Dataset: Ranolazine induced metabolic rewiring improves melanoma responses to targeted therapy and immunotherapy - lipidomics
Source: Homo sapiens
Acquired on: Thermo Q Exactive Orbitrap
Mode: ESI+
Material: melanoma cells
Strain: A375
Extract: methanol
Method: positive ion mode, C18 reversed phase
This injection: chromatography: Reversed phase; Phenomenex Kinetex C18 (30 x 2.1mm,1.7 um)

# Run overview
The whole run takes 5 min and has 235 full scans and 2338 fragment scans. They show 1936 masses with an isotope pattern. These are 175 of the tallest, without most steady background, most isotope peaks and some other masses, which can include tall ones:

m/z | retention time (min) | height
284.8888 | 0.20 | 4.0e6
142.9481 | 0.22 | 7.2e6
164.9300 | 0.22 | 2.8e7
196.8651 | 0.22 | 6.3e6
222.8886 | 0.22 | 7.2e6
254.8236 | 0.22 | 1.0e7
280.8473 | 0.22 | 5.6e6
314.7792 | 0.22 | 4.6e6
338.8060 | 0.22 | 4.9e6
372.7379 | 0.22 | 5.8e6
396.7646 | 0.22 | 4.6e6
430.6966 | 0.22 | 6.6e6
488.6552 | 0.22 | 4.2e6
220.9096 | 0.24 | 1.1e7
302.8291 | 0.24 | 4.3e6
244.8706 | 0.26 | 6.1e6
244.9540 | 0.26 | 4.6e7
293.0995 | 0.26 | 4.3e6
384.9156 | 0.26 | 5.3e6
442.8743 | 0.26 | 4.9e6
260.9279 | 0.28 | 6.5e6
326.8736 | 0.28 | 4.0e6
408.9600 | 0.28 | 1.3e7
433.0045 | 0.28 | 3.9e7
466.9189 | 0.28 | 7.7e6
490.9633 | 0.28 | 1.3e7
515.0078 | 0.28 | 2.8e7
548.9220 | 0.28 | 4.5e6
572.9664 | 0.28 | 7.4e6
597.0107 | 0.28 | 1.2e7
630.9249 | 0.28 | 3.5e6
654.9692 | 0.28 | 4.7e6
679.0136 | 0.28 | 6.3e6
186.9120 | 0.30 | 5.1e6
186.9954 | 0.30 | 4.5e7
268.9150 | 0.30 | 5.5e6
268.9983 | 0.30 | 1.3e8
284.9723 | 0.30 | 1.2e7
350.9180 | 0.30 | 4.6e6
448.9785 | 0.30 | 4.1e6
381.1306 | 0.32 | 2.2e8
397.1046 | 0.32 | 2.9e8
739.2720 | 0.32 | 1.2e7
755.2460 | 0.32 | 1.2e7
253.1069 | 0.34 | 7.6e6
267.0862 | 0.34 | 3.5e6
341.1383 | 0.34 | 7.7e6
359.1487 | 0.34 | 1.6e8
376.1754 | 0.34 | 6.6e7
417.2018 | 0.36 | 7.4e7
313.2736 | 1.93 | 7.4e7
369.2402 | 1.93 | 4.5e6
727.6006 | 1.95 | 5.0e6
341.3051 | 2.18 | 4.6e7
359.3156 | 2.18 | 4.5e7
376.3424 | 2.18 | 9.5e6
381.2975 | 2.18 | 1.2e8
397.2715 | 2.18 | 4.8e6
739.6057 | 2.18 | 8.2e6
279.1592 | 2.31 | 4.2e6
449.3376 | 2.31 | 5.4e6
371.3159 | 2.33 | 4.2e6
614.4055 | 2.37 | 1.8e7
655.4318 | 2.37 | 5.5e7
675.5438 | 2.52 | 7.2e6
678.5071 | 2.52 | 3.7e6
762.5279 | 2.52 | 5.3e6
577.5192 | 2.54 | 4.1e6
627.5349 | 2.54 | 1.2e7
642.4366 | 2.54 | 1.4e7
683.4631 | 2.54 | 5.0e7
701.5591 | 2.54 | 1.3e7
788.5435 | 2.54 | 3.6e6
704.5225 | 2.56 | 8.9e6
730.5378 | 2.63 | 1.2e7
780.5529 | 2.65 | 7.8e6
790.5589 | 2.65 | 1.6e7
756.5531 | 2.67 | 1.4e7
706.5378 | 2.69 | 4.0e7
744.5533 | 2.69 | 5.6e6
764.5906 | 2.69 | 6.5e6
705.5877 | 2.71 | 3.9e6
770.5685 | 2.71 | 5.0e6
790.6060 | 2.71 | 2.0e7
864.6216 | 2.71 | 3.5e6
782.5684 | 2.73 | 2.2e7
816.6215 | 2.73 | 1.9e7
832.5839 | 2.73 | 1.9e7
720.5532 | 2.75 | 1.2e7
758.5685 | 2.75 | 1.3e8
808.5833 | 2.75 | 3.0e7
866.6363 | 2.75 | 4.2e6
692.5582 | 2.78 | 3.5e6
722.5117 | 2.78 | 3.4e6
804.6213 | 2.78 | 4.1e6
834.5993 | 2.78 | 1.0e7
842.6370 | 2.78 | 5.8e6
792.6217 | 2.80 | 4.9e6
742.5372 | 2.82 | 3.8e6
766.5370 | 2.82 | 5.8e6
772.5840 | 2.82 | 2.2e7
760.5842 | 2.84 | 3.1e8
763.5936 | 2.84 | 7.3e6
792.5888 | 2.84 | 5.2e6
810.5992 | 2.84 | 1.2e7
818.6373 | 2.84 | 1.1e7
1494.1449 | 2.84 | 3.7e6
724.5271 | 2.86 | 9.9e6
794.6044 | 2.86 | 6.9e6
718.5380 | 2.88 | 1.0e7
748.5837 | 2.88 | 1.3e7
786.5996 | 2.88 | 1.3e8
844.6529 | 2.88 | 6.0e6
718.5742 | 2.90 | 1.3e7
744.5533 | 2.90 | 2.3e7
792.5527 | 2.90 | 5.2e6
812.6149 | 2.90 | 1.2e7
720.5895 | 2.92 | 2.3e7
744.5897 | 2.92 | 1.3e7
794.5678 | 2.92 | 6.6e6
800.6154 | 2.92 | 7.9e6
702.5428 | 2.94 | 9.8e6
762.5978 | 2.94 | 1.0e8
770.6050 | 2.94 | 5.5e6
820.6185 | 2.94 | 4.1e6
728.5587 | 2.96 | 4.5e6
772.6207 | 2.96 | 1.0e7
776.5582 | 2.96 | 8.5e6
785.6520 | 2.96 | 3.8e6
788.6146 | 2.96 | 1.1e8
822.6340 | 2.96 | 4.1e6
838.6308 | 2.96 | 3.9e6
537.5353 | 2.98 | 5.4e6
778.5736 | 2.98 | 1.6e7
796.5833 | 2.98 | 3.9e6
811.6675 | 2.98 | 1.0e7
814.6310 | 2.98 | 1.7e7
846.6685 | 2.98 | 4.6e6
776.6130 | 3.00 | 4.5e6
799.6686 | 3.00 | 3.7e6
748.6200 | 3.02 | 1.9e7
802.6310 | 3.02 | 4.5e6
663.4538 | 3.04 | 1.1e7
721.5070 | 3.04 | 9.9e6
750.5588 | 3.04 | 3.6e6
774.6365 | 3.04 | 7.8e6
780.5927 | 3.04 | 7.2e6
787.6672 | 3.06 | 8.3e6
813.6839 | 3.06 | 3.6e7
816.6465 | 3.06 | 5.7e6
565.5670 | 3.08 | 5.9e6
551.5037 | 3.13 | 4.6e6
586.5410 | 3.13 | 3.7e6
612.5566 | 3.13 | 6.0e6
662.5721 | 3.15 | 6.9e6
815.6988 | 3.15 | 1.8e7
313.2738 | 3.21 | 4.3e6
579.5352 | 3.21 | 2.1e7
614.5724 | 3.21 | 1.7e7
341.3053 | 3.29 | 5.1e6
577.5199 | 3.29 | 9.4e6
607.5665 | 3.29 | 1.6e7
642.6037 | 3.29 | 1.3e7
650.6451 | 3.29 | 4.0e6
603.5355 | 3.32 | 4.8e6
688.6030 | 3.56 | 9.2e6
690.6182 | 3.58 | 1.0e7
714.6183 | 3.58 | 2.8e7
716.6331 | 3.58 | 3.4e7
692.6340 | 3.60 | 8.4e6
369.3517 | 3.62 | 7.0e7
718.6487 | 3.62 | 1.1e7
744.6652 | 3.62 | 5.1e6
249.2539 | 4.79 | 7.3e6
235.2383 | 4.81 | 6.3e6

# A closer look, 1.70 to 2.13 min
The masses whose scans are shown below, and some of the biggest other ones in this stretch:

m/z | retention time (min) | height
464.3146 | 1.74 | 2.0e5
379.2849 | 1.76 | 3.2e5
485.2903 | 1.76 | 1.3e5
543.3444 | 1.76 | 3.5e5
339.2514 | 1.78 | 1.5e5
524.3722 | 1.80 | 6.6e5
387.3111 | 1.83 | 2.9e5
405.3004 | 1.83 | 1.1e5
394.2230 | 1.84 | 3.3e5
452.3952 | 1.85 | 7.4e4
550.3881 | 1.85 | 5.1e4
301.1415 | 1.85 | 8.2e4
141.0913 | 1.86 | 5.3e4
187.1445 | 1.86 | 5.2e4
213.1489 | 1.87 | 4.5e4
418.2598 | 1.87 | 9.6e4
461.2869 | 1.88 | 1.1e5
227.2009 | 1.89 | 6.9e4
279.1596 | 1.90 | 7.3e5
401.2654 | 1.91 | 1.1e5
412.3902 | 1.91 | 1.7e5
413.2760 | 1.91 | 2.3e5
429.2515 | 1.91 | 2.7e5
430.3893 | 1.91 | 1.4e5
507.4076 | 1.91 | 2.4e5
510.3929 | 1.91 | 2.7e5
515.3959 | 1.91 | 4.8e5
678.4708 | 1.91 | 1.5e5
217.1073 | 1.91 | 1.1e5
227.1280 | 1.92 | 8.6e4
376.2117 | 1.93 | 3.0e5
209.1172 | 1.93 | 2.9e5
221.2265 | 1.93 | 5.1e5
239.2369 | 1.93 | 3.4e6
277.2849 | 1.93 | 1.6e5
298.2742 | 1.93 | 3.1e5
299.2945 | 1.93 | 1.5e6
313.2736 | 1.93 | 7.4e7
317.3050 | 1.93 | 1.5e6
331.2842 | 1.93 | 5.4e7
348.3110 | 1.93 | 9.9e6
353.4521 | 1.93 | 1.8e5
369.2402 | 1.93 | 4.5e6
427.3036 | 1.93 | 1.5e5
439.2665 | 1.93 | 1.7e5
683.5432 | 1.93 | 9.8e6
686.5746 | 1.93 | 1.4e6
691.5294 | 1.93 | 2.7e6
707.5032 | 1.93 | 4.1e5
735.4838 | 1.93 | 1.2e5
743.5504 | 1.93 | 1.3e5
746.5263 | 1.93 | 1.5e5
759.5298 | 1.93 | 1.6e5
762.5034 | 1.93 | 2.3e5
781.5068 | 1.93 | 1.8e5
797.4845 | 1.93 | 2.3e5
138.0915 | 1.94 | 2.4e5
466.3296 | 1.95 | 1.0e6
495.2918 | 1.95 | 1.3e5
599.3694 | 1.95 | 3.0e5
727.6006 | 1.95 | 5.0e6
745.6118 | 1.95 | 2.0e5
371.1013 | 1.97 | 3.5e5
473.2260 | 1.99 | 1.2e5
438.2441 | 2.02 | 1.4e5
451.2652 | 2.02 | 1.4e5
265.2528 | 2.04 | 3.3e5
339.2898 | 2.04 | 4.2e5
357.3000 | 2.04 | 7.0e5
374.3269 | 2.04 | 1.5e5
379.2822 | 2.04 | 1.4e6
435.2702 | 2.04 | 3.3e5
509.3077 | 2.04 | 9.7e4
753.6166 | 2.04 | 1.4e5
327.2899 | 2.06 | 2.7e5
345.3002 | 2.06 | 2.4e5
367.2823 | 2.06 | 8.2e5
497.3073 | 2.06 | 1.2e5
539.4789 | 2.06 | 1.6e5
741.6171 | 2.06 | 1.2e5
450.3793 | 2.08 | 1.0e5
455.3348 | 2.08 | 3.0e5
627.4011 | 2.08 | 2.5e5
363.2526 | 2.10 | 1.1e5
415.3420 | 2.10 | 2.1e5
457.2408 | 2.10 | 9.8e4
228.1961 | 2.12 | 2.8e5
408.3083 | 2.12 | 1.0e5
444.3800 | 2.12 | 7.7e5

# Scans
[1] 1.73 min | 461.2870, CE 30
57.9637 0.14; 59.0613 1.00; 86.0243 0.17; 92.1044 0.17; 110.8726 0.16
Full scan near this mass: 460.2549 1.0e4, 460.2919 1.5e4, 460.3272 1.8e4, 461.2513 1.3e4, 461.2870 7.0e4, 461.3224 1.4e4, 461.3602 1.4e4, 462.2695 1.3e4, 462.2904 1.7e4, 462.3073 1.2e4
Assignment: Low-mass fragments fit 86.0243 C3H4NO2+, 59.0613 C2H7N2+. No confident formula. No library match.

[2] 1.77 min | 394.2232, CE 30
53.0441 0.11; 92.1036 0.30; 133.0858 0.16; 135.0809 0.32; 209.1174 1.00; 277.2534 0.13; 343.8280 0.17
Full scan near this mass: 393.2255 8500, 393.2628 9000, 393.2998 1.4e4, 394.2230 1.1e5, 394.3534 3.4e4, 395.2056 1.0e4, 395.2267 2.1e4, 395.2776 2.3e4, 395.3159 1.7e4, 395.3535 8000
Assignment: [M+NH4]+ of C21H28O6, probably Bisphenol A bis(2,3-dihydroxypropyl) ether, CC(C)(c1ccc(OCC(O)CO)cc1)c1ccc(OCC(O)CO)cc1. A better scan would help confirm this.
Possible structures for C21H28O6 [M+NH4]+ (probability): Bisphenol A bis(2,3-dihydroxypropyl) ether, CC(C)(c1ccc(OCC(O)CO)cc1)c1ccc(OCC(O)CO)cc1: 78%; none of these: 22%
Peak formulas, by exact mass: m/z 209.1174 C12H17O3+ (*C(C)(C)c1ccc(OCC(O)CO)cc1); m/z 135.0809 C9H11O+

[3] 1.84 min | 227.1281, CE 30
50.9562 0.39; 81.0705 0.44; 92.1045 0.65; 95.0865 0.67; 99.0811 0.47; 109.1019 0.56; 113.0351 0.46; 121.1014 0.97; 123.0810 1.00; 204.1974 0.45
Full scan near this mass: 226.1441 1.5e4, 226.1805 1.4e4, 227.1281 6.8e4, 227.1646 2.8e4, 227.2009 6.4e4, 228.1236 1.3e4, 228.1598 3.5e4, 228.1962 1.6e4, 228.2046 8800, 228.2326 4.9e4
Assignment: Best ion formula, uncertain: C12H19O4+. The spectrum may be mixed.
Peak formulas, by exact mass: m/z 123.0810 C8H11O+; m/z 121.1014 C9H13+; m/z 109.1019 C8H13+; m/z 99.0811 C6H11O+; m/z 95.0865 C7H11+; m/z 81.0705 C6H9+

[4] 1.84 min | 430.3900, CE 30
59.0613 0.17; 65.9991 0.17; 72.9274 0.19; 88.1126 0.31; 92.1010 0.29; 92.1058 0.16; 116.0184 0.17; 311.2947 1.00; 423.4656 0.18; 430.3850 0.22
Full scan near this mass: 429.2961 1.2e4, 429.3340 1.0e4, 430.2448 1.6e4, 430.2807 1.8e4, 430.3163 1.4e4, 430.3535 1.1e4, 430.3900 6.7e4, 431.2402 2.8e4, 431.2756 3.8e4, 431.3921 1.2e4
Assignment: Best ion formula, uncertain: C25H52NO4+. A better scan would help confirm this. The spectrum may be mixed.

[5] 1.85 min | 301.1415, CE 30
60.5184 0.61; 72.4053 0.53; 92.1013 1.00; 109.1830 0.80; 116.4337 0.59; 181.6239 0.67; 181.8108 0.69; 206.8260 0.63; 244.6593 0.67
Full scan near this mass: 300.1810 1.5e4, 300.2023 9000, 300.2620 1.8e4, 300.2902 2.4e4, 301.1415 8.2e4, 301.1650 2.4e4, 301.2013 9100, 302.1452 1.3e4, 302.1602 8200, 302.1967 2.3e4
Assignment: Best ion formula, uncertain: C16H22NaO4+. Some main peaks are unassigned, so the spectrum may be mixed.

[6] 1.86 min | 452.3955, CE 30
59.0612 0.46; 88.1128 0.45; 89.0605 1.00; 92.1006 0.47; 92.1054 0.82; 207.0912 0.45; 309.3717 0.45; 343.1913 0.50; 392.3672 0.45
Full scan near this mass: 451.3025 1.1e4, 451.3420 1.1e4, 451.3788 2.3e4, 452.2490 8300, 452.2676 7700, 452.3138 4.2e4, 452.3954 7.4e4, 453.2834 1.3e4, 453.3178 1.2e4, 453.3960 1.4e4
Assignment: Best ion formula, uncertain: C24H54NO6+. This spectrum alone may not be enough to confirm it. Some main peaks are unassigned, so the spectrum may be mixed.

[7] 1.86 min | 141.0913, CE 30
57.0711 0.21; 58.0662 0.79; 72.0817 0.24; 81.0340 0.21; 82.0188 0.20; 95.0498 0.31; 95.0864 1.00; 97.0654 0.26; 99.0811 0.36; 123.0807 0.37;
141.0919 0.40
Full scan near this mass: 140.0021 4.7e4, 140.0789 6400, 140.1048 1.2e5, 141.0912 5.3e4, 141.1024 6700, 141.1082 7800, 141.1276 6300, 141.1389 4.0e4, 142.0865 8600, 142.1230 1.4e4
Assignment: C8H13O2+; most likely C8H12O2 as [M+H]+. No structure assigned.
Possible structures for C8H12O2 [M+H]+ (probability): 2,4-hexadienyl acetate, CC=CC=CCOC(C)=O: 9%; pent-2-enyl prop-2-enoate, C=CC(=O)OCC=CCC: 5%; 3-methylbut-2-enyl prop-2-enoate, C=CC(=O)OCC=C(C)C: 3%; none of these: 83%
Peak formulas, by exact mass: m/z 141.0919 precursor; m/z 123.0807 C8H11O+ (H2O lost); m/z 99.0811 C6H11O+ (C2H2O lost); m/z 97.0654 C6H9O+ (C2H4O lost); m/z 95.0864 C7H11+ (CH2O2 lost); m/z 95.0498 C6H7O+ (C2H6O lost); m/z 81.0340 C5H5O+ (C3H8O lost); m/z 57.0711 C4H9+ (C4H4O2 lost)

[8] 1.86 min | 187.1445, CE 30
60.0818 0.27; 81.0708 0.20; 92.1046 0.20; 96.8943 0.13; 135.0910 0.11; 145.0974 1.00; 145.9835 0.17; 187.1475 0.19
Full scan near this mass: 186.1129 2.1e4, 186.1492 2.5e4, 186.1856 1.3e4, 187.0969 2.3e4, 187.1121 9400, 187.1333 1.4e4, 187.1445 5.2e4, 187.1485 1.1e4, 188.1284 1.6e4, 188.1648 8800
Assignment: Best ion formula, uncertain: C9H19N2O2+. A better scan would help confirm this. The spectrum may be mixed.
Peak formulas, by exact mass: m/z 145.0974 C6H13N2O2+ (C3H6 lost); m/z 81.0708 C6H9+; m/z 60.0818 C3H10N+

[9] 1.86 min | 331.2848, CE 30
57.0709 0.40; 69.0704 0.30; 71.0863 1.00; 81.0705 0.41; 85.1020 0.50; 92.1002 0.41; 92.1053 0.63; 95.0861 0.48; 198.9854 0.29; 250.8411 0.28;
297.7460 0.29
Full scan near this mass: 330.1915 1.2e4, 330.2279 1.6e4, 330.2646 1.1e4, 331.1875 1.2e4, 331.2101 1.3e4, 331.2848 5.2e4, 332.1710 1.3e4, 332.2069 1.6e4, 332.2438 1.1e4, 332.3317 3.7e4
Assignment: A weak lead: MG 16:0, C19H38O4, [M+H]+.
Peak formulas, by exact mass: m/z 95.0861 C7H11+; m/z 85.1020 C6H13+; m/z 81.0705 C6H9+; m/z 71.0863 C5H11+; m/z 69.0704 C5H9+; m/z 57.0709 C4H9+

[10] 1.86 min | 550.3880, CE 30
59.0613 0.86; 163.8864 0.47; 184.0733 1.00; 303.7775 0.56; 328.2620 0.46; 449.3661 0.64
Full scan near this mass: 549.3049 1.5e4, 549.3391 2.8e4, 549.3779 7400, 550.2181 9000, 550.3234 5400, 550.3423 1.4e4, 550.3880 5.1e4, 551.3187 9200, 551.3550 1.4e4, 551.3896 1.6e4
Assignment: Best ion formula, uncertain: C28H57NO7P+. Class: Glycerophospholipids.
Peak formulas, by exact mass: m/z 449.3661 C28H49O4+

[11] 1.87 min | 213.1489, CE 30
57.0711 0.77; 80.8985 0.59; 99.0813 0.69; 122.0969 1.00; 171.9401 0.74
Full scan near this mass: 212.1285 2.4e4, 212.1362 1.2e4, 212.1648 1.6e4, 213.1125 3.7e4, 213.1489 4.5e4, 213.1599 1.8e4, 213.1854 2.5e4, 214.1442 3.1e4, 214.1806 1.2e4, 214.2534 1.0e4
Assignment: Best ion formula, uncertain: C12H21O3+. A better scan would help confirm this. Some main peaks are unassigned, so the spectrum may be mixed. The spectrum may be mixed.

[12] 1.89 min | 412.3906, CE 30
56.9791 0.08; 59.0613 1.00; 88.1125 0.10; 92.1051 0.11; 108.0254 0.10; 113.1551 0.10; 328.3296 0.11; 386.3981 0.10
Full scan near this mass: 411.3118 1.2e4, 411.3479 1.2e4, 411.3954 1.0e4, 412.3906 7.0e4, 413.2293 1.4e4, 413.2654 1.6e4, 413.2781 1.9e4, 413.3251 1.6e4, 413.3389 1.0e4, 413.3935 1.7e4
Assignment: Low-mass fragments fit 88.1125 C5H14N+, 59.0613 C2H7N2+. Ranked ion formulas (unconfirmed): C24H50N3O2+, score 0.30. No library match.

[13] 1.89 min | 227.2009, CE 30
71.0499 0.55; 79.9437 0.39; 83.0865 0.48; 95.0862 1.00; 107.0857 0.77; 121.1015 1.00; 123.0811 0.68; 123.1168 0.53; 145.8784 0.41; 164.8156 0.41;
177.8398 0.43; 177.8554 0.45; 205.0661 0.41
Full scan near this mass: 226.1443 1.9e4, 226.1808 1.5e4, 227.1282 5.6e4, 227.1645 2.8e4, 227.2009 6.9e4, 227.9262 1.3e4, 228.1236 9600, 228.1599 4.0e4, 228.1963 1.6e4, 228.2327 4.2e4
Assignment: Best ion formula, uncertain: C14H27O2+. The spectrum may be mixed.
Possible structures for C14H26O2 [M+H]+ (probability): 9E-Dodecenyl acetate, CCC=CCCCCCCCCOC(C)=O: 13%; 8E-Dodecenyl acetate, CCCC=CCCCCCCCOC(C)=O: 9%; 7E-Dodecenyl acetate, CCCCC=CCCCCCCOC(C)=O: 7%; none of these: 71%
Peak formulas, by exact mass: m/z 123.1168 C9H15+; m/z 123.0811 C8H11O+; m/z 121.1015 C9H13+; m/z 107.0857 C8H11+; m/z 95.0862 C7H11+; m/z 83.0865 C6H11+; m/z 71.0499 C4H7O+

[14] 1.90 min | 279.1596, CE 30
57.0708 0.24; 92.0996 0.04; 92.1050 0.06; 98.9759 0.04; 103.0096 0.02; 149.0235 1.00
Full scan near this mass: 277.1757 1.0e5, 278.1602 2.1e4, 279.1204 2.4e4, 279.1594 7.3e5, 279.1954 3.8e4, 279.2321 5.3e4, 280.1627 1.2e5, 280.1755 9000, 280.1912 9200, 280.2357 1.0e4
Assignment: [M+H]+ of C16H22O4; best candidate, uncertain: MEHP, CCCCC(CC)COC(=O)c1ccccc1C(=O)O.
Possible structures for C16H22O4 [M+H]+ (probability): MEHP, CCCCC(CC)COC(=O)c1ccccc1C(=O)O: 53%; Dibutyl phthalate, CCCCOC(=O)c1ccccc1C(=O)OCCCC: 8%; Octyl hydrogen phthalate, CCCCCCCCOC(=O)c1ccccc1C(=O)O: 6%; Diisobutyl phthalate, CC(C)COC(=O)c1ccccc1C(=O)OCC(C)C: 4%; none of these: 29%
Peak formulas, by exact mass: m/z 149.0235 C8H5O3+; m/z 57.0708 C4H9+

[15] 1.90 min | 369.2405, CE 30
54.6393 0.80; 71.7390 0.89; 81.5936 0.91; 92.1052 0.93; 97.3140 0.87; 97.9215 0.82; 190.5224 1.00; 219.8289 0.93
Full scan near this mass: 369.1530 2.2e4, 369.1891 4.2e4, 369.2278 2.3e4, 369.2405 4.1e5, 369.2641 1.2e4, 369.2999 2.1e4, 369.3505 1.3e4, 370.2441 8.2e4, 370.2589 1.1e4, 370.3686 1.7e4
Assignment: Comes out with scan 9, and together they fit one molecule, C19H38O4, as [M+H]+ there and [M+K]+ here. So this ion is probably C19H38KO4+.

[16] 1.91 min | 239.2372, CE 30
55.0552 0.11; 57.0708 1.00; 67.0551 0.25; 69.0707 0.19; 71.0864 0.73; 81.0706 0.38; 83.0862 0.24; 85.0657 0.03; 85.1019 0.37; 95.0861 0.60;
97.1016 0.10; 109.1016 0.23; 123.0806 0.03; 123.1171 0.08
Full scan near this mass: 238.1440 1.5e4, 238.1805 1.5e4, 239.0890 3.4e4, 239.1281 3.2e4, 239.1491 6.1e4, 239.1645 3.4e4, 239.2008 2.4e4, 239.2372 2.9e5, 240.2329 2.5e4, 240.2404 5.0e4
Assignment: The ion is C16H31O+.
Peak formulas, by exact mass: m/z 123.1171 C9H15+; m/z 109.1016 C8H13+; m/z 97.1016 C7H13+; m/z 95.0861 C7H11+; m/z 85.1019 C6H13+; m/z 83.0862 C6H11+; m/z 81.0706 C6H9+; m/z 71.0864 C5H11+; m/z 69.0707 C5H9+; m/z 67.0551 C5H7+; m/z 57.0708 C4H9+; m/z 55.0552 C4H7+

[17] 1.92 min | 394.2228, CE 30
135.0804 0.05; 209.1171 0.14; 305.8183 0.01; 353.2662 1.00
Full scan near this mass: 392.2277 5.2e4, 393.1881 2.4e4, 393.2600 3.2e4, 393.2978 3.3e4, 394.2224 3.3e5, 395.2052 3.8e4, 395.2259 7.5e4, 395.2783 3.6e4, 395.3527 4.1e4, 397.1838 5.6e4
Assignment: The ion is C21H32NO6+. A better scan would help confirm this. Some main peaks are unassigned, so the spectrum may be mixed.

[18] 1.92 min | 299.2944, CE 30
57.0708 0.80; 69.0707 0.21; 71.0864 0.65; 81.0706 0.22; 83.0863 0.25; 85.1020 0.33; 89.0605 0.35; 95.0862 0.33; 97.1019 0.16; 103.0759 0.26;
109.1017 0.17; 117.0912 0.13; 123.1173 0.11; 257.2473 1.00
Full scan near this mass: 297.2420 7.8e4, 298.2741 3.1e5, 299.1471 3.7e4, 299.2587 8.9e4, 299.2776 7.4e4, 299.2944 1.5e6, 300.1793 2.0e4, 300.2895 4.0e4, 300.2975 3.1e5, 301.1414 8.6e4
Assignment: C19H39O2+; most likely C19H38O2 as [M+H]+. No structure assigned.
Peak formulas, by exact mass: m/z 123.1173 C9H15+; m/z 117.0912 C6H13O2+; m/z 109.1017 C8H13+; m/z 103.0759 C5H11O2+; m/z 97.1019 C7H13+; m/z 95.0862 C7H11+; m/z 85.1020 C6H13+; m/z 83.0863 C6H11+; m/z 81.0706 C6H9+; m/z 71.0864 C5H11+; m/z 69.0707 C5H9+; m/z 57.0708 C4H9+

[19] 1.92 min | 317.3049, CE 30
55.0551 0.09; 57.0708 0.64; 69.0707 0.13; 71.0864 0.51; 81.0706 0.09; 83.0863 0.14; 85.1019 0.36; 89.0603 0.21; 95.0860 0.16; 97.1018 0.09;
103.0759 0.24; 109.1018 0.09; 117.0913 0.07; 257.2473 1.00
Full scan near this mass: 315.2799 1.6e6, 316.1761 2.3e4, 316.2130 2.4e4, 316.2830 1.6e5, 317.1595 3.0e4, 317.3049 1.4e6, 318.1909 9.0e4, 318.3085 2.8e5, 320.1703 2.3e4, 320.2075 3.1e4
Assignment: Best ion formula, uncertain: C19H41O3+.
Peak formulas, by exact mass: m/z 117.0913 C6H13O2+; m/z 109.1018 C8H13+; m/z 103.0759 C5H11O2+; m/z 97.1018 C7H13+; m/z 95.0860 C7H11+; m/z 85.1019 C6H13+; m/z 83.0863 C6H11+; m/z 81.0706 C6H9+; m/z 71.0864 C5H11+; m/z 69.0707 C5H9+; m/z 57.0708 C4H9+; m/z 55.0551 C4H7+

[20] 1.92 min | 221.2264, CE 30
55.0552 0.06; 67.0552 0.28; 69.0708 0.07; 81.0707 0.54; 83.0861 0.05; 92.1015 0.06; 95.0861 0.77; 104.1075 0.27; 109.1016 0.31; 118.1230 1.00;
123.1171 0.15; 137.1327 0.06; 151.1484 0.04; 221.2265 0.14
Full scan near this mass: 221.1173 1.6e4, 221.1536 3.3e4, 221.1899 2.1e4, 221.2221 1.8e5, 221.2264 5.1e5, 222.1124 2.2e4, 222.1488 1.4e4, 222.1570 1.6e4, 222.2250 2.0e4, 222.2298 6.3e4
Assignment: The ion is C16H29+.
Peak formulas, by exact mass: m/z 221.2265 precursor; m/z 151.1484 C11H19+ (C5H10 lost); m/z 137.1327 C10H17+ (C6H12 lost); m/z 123.1171 C9H15+ (C7H14 lost); m/z 109.1016 C8H13+; m/z 95.0861 C7H11+; m/z 83.0861 C6H11+; m/z 81.0707 C6H9+; m/z 69.0708 C5H9+; m/z 67.0552 C5H7+; m/z 55.0552 C4H7+

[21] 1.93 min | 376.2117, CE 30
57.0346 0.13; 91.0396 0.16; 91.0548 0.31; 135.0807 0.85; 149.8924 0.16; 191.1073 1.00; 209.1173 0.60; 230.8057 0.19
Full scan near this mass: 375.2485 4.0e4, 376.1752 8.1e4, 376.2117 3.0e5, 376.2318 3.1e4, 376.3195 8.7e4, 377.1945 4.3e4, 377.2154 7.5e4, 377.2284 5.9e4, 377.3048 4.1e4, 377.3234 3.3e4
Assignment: Likely Bisphenol A (2,3-dihydroxypropyl) glycidyl ether, CC(C)(c1ccc(OCC(O)CO)cc1)c1ccc(OCC2CO2)cc1 or a close isomer (C21H26O5, [M+NH4]+).
Possible structures for C21H26O5 [M+NH4]+ (probability): Bisphenol A (2,3-dihydroxypropyl) glycidyl ether, CC(C)(c1ccc(OCC(O)CO)cc1)c1ccc(OCC2CO2)cc1: 28%; none of these: 72%
Peak formulas, by exact mass: m/z 191.1073 C12H15O2+; m/z 135.0807 C9H11O+; m/z 91.0548 C7H7+; m/z 91.0396 C3H7O3+; m/z 57.0346 C3H5O+

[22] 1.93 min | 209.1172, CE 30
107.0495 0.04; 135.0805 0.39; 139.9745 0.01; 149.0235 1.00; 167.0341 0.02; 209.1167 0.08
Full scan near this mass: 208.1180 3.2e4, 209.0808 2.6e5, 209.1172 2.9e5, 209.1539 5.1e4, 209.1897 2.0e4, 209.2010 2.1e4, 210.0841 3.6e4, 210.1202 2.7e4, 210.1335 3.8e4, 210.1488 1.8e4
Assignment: The ion is C12H17O3+. Possibly formed in the source. Some main peaks are unassigned, so the spectrum may be mixed. The spectrum may be mixed.

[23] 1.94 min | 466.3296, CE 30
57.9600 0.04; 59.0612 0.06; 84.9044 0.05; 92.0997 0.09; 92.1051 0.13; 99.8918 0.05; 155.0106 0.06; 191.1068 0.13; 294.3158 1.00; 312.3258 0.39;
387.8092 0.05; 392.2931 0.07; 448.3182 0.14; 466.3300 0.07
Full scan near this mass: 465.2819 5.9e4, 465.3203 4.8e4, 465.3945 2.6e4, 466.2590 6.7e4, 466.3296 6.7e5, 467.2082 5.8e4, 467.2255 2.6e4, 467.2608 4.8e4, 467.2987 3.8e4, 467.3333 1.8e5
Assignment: Best ion formula, uncertain: C23H49NO6P+. A better scan would help confirm this.

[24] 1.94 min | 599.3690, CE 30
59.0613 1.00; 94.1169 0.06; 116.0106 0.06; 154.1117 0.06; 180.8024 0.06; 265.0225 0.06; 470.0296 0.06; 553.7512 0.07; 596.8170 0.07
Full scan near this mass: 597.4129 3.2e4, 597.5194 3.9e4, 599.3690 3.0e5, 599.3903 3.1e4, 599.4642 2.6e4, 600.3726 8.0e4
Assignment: Low-mass fragments fit 59.0613 C2H7N2+. Ranked ion formulas (unconfirmed): C26H57N4O7P2+, score 0.24; C34H51N2O7+, score 0.11. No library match.

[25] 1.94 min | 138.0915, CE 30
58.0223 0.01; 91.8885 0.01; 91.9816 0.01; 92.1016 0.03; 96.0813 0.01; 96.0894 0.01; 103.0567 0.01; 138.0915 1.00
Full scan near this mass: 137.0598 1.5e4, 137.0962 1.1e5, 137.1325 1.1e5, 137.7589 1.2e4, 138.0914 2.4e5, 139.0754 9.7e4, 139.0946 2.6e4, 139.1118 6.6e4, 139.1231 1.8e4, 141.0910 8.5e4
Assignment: C8H12NO+; most likely C8H11NO as [M+H]+. No structure assigned.

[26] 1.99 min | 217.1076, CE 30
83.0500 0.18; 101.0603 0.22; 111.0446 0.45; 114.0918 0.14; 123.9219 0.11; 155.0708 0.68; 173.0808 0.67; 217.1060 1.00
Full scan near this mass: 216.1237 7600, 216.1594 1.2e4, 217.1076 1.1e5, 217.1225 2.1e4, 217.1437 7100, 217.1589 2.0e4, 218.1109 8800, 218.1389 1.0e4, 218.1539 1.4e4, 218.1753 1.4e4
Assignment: Low-mass fragments fit 155.0708 C8H11O3+, 114.0918 C6H12NO+, 111.0446 C6H7O2+, 101.0603 C5H9O2+, 83.0500 C5H7O+. No confident formula. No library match.

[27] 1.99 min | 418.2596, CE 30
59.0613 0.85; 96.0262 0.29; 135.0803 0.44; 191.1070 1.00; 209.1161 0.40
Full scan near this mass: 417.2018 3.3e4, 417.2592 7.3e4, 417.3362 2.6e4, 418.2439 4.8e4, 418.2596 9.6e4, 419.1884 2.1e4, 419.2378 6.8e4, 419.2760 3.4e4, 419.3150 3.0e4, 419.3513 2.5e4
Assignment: Best ion formula, uncertain: C24H36NO5+. This spectrum alone may not be enough to confirm it. The spectrum may be mixed.

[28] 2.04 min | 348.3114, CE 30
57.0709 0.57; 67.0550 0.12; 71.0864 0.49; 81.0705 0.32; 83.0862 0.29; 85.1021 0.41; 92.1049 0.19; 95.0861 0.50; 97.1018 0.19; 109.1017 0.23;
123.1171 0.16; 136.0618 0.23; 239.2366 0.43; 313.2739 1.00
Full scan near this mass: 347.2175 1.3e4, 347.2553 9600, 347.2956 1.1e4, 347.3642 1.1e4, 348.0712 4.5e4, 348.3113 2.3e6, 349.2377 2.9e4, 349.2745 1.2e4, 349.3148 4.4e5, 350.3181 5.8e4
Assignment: Comes out with scan 9, and the two masses fit one molecule, C19H38O4, as [M+H]+ there and [M+NH4]+ here. That would make the ion C19H42NO4+.
Peak formulas, by exact mass: m/z 123.1171 C9H15+; m/z 109.1017 C8H13+; m/z 97.1018 C7H13+; m/z 95.0861 C7H11+; m/z 85.1021 C6H13+; m/z 83.0862 C6H11+; m/z 81.0705 C6H9+; m/z 71.0864 C5H11+; m/z 67.0550 C5H7+; m/z 57.0709 C4H9+

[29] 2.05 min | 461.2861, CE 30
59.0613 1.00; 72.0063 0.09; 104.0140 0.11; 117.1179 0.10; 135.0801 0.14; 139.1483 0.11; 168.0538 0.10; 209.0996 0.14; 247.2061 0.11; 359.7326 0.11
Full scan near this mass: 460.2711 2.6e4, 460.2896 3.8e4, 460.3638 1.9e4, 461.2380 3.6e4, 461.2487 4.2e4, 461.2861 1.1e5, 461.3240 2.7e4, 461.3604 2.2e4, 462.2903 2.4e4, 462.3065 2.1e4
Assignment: Low-mass fragments fit 139.1483 C10H19+, 59.0613 C2H7N2+. No confident formula. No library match. The spectrum may be mixed.

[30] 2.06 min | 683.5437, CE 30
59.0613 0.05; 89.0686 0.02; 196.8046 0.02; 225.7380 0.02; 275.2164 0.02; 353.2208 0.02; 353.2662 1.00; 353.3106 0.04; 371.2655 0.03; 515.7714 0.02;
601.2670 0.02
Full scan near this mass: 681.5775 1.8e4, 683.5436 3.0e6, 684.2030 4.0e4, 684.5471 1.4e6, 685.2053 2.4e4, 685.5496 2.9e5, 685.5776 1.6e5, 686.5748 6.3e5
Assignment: Appears at about the same time as scan 9, and together they fit one molecule, C19H38O4, as [M+H]+ there and [2M+Na]+ here. The ion is then C38H76NaO8+.

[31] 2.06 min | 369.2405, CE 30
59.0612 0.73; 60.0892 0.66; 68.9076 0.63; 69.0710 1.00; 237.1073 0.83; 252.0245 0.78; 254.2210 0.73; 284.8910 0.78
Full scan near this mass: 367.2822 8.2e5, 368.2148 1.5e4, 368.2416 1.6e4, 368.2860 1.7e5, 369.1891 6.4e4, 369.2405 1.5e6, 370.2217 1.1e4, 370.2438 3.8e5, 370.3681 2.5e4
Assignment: This mass peaks at the same time as that of scan 9, and together they fit one molecule, C19H38O4, as [M+H]+ there and [M+K]+ here. The ion is then C19H38KO4+.

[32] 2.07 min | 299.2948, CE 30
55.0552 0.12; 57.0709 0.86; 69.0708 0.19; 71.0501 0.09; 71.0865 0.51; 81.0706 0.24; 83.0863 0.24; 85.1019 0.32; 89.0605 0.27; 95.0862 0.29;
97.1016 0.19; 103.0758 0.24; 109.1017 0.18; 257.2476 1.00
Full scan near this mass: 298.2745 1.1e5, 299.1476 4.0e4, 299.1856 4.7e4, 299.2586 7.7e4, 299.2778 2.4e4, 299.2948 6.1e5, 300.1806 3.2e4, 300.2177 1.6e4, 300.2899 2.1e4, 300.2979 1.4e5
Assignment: C19H39O2+; most likely C19H38O2 as [M+H]+. No structure assigned. Class: Fatty Acyls.
Peak formulas, by exact mass: m/z 109.1017 C8H13+; m/z 103.0758 C5H11O2+; m/z 97.1016 C7H13+; m/z 95.0862 C7H11+; m/z 85.1019 C6H13+; m/z 83.0863 C6H11+; m/z 81.0706 C6H9+; m/z 71.0865 C5H11+; m/z 71.0501 C4H7O+; m/z 69.0708 C5H9+; m/z 57.0709 C4H9+; m/z 55.0552 C4H7+

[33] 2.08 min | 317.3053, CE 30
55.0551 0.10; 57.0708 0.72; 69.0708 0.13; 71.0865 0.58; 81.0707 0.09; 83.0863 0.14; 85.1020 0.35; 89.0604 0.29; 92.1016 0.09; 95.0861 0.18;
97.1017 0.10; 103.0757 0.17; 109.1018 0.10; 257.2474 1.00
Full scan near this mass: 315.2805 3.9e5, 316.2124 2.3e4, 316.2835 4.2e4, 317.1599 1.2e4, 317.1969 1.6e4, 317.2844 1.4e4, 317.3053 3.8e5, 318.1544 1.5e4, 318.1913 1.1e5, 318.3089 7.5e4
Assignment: Best ion formula, uncertain: C19H41O3+.
Peak formulas, by exact mass: m/z 109.1018 C8H13+; m/z 103.0757 C5H11O2+; m/z 97.1017 C7H13+; m/z 95.0861 C7H11+; m/z 85.1020 C6H13+; m/z 83.0863 C6H11+; m/z 81.0707 C6H9+; m/z 71.0865 C5H11+; m/z 69.0708 C5H9+; m/z 57.0708 C4H9+; m/z 55.0551 C4H7+

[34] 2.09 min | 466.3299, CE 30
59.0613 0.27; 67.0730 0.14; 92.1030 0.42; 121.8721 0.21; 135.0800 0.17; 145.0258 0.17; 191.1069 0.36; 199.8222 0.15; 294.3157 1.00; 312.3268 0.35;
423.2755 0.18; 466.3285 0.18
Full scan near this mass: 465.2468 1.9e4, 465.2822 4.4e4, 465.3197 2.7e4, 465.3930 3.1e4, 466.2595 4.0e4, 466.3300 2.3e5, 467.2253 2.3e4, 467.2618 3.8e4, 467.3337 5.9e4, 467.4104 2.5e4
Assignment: Best ion formula, uncertain: C23H49NO6P+. A better scan would help confirm this.

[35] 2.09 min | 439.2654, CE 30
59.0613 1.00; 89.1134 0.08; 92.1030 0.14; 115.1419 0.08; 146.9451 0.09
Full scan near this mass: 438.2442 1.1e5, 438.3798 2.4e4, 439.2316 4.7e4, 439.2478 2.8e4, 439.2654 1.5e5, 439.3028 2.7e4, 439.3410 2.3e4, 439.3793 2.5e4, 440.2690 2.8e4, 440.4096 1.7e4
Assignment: Low-mass fragments fit 59.0613 C2H7N2+. Ranked ion formulas (unconfirmed): C19H39N2O9+, score 0.08. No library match. The spectrum may be mixed.

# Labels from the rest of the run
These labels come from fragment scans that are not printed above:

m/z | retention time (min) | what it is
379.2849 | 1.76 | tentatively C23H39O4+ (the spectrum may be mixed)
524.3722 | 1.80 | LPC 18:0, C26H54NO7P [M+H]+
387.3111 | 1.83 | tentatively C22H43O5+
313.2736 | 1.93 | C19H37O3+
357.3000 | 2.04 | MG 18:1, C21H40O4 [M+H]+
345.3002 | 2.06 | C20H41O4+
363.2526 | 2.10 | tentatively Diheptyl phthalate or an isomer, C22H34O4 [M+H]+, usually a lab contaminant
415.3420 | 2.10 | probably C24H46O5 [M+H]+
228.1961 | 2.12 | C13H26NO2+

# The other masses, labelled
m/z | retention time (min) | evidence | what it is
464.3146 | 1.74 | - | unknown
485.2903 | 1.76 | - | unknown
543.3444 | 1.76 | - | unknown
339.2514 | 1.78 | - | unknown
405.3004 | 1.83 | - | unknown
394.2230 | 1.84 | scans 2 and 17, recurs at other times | likely Bisphenol A bis(2,3-dihydroxypropyl) ether, C21H28O6 [M+NH4]+, usually a lab contaminant (perhaps background, or a peak's tail)
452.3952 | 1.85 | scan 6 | tentatively C24H54NO6+ (the spectrum may be mixed)
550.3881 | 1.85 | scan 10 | tentatively C28H57NO7P+
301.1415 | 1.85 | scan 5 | tentatively C16H22NaO4+ (the spectrum may be mixed)
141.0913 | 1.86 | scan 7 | probably C8H12O2 [M+H]+
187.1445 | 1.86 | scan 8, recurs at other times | tentatively C9H19N2O2+ (the spectrum may be mixed) (perhaps background, or a peak's tail)
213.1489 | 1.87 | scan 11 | tentatively C12H21O3+ (the spectrum may be mixed)
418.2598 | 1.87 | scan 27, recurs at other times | tentatively C24H36NO5+ (the spectrum may be mixed) (perhaps background, or a peak's tail)
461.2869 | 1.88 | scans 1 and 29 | unknown
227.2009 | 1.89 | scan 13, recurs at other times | tentatively C14H27O2+ (the spectrum may be mixed) (perhaps background, or a peak's tail)
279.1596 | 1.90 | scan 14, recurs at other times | tentatively MEHP, C16H22O4 [M+H]+, usually a lab contaminant (perhaps background, or a peak's tail)
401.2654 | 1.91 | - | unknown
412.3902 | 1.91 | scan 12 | unknown
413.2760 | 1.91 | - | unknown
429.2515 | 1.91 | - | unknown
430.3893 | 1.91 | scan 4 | tentatively C25H52NO4+ (the spectrum may be mixed)
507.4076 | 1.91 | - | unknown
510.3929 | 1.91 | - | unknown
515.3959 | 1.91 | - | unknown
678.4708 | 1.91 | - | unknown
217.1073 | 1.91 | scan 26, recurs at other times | unknown (perhaps background, or a peak's tail)
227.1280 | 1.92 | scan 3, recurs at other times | tentatively C12H19O4+ (the spectrum may be mixed) (perhaps background, or a peak's tail)
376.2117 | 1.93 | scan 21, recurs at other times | likely Bisphenol A (2,3-dihydroxypropyl) glycidyl ether or an isomer, C21H26O5 [M+NH4]+, usually a lab contaminant (perhaps background, or a peak's tail)
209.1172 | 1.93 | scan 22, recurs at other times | probably C12H17O3+ (the spectrum may be mixed) (perhaps background, or a peak's tail)
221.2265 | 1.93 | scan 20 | C16H29+
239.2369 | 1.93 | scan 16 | C16H31O+
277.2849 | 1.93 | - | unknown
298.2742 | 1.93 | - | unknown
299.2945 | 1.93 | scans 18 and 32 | probably C19H38O2 [M+H]+
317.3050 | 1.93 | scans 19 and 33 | tentatively C19H41O3+
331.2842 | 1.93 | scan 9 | tentatively MG 16:0, C19H38O4 [M+H]+
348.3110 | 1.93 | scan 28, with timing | probably [M+NH4]+ of the molecule that gives 331.2842 (tentatively MG 16:0)
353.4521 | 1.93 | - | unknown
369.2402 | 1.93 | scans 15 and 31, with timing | probably [M+K]+ of the molecule that gives 331.2842 (tentatively MG 16:0)
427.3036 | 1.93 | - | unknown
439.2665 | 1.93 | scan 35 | unknown
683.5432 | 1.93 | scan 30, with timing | probably [2M+Na]+ of the molecule that gives 331.2842 (tentatively MG 16:0)
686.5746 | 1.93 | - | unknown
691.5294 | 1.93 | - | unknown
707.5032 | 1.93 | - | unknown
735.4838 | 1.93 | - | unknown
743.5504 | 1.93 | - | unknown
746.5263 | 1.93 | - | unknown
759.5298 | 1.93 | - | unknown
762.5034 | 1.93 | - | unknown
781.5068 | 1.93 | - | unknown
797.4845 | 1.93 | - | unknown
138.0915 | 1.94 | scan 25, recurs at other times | probably C8H11NO [M+H]+ (perhaps background, or a peak's tail)
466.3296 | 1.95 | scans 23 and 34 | tentatively C23H49NO6P+
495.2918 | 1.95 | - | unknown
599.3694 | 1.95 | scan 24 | unknown
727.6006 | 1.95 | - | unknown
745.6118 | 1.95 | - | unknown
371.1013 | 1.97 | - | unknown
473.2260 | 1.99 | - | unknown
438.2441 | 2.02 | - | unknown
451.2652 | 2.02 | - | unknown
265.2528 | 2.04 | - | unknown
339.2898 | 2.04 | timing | probably [M+H-H2O]+ of the molecule that gives 357.3000 (MG 18:1)
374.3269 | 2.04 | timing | probably [M+NH4]+ of the molecule that gives 357.3000 (MG 18:1)
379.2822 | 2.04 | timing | probably [M+Na]+ of the molecule that gives 357.3000 (MG 18:1)
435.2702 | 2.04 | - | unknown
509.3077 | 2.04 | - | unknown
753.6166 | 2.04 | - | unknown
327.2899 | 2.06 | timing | probably [M+H-H2O]+ of the molecule that gives 345.3002 (C20H40O4)
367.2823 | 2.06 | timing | probably [M+Na]+ of the molecule that gives 345.3002 (C20H40O4)
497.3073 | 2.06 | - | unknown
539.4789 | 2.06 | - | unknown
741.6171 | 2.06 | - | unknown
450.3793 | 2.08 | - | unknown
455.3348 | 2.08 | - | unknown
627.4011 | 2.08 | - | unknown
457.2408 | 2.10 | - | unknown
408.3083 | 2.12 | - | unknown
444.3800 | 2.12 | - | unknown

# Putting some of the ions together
- At 1.93 min, 4 masses probably come from one molecule, tentatively MG 16:0 (C19H38O4): 331.2842 [M+H]+, 348.3110 [M+NH4]+, 369.2402 [M+K]+ and 683.5432 [2M+Na]+.
- At 2.04 min, 4 masses probably come from one molecule, MG 18:1 (C21H40O4): 357.3000 [M+H]+, 379.2822 [M+Na]+, 374.3269 [M+NH4]+ and 339.2898 [M+H-H2O]+.
- At 2.06 min, 3 masses probably come from one molecule, C20H40O4: 345.3002 [M+H]+, 367.2823 [M+Na]+ and 327.2899 [M+H-H2O]+.